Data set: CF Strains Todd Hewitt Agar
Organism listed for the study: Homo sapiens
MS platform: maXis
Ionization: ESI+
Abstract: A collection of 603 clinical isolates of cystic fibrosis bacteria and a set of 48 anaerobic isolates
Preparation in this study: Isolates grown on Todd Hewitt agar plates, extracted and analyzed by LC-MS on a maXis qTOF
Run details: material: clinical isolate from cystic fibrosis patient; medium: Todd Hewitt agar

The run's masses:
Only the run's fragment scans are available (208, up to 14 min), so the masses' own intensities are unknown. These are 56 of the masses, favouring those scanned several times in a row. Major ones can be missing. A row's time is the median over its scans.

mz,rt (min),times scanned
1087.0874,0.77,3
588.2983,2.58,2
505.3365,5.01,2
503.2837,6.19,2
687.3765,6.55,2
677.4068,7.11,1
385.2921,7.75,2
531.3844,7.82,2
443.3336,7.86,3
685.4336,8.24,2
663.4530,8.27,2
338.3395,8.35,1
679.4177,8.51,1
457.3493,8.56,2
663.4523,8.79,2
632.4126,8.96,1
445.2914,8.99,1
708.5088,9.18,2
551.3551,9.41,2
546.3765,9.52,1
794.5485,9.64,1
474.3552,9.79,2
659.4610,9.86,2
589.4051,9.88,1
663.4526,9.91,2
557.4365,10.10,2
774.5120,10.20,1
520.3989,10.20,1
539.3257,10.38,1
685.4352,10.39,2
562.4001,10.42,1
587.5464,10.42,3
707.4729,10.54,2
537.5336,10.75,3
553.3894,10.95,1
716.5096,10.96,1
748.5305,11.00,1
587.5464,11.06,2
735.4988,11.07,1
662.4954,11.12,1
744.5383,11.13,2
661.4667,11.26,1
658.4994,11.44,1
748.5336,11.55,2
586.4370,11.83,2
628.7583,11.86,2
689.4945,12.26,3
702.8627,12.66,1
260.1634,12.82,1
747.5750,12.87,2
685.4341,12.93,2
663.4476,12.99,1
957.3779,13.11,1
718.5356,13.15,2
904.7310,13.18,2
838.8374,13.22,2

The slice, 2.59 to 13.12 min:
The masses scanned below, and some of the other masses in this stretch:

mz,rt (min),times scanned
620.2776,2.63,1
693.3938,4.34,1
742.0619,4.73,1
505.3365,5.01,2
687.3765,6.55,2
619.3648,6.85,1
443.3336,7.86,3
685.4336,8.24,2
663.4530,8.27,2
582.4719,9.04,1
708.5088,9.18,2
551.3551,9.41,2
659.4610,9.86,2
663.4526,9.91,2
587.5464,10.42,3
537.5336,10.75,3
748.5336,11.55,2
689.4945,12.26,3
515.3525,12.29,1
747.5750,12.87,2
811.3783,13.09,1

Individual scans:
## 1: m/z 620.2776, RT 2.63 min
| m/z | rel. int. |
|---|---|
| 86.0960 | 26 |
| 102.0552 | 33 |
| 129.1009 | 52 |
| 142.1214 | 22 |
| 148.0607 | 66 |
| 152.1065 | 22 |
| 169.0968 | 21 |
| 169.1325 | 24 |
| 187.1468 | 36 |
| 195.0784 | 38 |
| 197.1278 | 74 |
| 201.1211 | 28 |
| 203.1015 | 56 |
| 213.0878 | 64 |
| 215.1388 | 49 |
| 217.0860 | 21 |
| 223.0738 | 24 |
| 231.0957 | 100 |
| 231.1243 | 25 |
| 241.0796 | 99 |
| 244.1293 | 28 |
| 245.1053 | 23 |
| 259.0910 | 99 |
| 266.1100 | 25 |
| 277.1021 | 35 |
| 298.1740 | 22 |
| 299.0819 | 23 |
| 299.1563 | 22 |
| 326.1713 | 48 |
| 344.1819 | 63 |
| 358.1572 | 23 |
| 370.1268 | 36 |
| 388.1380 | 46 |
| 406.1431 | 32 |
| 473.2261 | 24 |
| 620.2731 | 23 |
Likely formula C25H41N5O13 ([M+H]+, ion C25H42N5O13+). A better scan would help confirm this. Estimated probability 0.90.
Peak assignments:
- 620.2731: C25H42N5O13+ precursor
- 299.1563: C9H23N4O7+
- 298.1740: C14H24N3O4+
- 259.0910: C10H15N2O6+
- 245.1053: C17H13N2+
- 244.1293: C10H18N3O4+
- 231.1243: C12H15N4O+
- 231.0957: C9H15N2O5+
- 223.0738: C15H11O2+
- 217.0860: C13H13O3+
- 215.1388: C10H19N2O3+
- 213.0878: C9H13N2O4+
- 203.1015: C8H15N2O4+
- 197.1278: C10H17N2O2+
- 187.1468: C14H19+
- 169.1325: C9H17N2O+
- 169.0968: C8H13N2O2+
- 152.1065: C9H14NO+
- 142.1214: C8H16NO+
- 129.1009: C6H13N2O+
- 102.0552: C4H8NO2+
- 86.0960: C5H12N+

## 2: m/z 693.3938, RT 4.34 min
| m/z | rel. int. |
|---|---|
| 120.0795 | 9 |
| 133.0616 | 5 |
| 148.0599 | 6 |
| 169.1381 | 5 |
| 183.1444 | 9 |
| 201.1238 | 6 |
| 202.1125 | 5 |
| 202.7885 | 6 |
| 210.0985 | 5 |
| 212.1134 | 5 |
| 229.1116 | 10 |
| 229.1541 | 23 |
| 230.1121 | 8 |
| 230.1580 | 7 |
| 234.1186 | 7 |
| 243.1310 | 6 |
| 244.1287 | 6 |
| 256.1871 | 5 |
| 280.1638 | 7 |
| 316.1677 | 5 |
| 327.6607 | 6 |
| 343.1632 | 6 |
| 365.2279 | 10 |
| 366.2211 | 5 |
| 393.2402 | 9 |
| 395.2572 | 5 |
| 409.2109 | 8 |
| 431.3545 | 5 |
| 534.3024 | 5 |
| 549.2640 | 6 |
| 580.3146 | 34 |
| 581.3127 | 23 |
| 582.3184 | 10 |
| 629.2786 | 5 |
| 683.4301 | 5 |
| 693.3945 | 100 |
Best ion formula, uncertain: C35H54N6NaO7+. This ion alone may not settle the call. Estimated probability 0.72.
Peak assignments:
- 693.3945: C35H54N6NaO7+ precursor
- 549.2640: C28H38N4NaO6+ (C7H16N2O lost)
- 256.1871: C12H27NNaO3+
- 229.1116: C5H17N4O6+
- 120.0795: C8H10N+

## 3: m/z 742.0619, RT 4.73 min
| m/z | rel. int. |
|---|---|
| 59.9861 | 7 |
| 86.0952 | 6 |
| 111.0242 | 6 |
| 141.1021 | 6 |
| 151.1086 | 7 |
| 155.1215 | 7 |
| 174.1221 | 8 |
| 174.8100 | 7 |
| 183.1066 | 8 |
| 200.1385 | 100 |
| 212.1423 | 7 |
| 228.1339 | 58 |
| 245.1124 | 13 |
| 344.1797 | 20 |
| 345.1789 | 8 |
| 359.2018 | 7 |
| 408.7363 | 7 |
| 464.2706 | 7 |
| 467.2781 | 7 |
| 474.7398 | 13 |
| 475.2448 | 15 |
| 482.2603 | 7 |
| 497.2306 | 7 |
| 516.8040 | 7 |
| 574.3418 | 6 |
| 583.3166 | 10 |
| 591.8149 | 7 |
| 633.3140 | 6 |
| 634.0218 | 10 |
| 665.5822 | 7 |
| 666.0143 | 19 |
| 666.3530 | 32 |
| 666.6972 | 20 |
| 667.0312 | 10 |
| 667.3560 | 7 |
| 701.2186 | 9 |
Low-mass fragments fit 174.1221 C7H16N3O2+, 86.0952 C5H12N+.

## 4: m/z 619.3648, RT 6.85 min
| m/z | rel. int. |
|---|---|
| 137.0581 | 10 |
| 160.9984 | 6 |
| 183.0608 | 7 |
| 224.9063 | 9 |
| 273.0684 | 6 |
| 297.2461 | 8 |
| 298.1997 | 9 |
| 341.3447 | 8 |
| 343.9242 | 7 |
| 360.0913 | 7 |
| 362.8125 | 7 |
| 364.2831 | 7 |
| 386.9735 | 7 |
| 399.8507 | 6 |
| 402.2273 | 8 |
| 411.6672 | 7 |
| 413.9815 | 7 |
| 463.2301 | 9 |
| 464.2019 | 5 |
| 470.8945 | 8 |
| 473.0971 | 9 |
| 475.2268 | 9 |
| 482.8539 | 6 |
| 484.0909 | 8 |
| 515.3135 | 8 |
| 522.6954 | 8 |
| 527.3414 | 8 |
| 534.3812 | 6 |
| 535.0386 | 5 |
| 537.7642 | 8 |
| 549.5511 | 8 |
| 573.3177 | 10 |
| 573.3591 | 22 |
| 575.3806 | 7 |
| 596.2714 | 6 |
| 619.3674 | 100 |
Losses from the precursor: CH2O2 to 573.3591, C2H6O to 573.3177.

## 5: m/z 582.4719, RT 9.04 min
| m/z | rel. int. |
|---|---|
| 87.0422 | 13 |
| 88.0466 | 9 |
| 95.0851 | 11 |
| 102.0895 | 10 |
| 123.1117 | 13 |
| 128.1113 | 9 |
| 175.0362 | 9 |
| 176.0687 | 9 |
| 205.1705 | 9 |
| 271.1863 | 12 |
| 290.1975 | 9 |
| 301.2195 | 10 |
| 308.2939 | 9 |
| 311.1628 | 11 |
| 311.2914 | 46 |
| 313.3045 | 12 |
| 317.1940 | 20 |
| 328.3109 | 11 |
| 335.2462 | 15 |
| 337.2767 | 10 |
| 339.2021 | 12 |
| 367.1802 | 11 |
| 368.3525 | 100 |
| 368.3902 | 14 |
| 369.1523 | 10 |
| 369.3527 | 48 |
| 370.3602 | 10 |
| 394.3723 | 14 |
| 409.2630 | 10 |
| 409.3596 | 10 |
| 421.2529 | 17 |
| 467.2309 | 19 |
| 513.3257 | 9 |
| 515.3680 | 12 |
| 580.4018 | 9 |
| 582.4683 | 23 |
Best ion formula, uncertain: C34H64NO6+. Estimated probability 0.60.
Peak assignments:
- 582.4683: C34H64NO6+ precursor
- 368.3902: C24H50NO+
- 368.3525: C23H46NO2+
- 317.1940: C16H29O6+
- 311.2914: C20H39O2+
- 308.2939: C20H38NO+
- 290.1975: C14H28NO5+
- 176.0687: C10H10NO2+
- 95.0851: C7H11+

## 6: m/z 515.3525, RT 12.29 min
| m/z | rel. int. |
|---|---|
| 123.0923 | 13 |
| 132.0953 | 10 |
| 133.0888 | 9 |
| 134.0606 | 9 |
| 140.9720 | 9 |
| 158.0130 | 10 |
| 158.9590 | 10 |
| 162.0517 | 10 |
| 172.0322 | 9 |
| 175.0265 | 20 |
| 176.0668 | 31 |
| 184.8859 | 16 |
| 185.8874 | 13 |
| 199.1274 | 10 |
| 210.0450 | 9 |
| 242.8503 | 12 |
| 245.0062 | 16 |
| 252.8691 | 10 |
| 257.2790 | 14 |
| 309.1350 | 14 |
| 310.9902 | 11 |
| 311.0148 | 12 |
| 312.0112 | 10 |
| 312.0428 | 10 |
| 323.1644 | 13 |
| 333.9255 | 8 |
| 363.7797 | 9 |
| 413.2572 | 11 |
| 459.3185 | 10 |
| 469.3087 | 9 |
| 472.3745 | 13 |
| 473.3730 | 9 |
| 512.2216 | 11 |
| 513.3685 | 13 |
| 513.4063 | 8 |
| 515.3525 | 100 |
Losses from the precursor: C2H6O to 469.3087. Low-mass fragments fit 123.0923 C7H11N2+.

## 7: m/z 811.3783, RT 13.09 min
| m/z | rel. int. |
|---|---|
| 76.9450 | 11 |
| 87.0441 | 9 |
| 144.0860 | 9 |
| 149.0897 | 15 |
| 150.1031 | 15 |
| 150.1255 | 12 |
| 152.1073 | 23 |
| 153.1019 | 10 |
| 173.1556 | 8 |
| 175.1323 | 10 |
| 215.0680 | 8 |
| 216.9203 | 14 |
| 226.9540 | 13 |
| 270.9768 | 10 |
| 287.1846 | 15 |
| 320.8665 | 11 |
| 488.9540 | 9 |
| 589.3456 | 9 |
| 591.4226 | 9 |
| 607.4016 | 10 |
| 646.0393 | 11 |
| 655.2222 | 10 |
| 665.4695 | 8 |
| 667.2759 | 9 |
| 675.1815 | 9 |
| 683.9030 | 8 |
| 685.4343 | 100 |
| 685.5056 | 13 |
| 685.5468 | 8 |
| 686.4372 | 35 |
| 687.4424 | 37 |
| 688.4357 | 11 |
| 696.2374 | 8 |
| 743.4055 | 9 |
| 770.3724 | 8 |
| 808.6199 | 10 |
Low-mass fragments fit 152.1073 C9H14NO+, 87.0441 C4H7O2+.

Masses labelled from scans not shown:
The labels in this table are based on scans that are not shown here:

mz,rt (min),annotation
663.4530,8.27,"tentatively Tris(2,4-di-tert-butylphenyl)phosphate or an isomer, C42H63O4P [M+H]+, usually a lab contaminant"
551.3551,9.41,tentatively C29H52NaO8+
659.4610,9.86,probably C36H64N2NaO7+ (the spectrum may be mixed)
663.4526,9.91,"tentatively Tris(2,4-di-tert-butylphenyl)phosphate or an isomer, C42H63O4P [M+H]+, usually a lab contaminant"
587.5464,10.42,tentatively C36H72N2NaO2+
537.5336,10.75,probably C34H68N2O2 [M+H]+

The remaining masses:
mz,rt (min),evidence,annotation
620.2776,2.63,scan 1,probably C25H41N5O13 [M+H]+
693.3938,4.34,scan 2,tentatively C35H54N6NaO7+
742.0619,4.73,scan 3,unassigned
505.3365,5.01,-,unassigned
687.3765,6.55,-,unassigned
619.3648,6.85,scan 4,unassigned
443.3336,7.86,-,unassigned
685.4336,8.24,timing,"probably [M+Na]+ of the molecule that gives 663.4530 (tentatively Tris(2,4-di-tert-butylphenyl)phosphate or an isomer), usually a lab contaminant"
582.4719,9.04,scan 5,tentatively C34H64NO6+
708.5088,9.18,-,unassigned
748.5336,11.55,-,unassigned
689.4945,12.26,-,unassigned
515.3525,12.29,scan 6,unassigned
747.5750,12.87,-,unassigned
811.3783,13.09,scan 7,unassigned

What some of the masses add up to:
- At 8.27 min, 2 masses probably come from one molecule, tentatively Tris(2,4-di-tert-butylphenyl)phosphate or an isomer (C42H63O4P), usually a lab contaminant: 663.4530 [M+H]+ and 685.4336 [M+Na]+.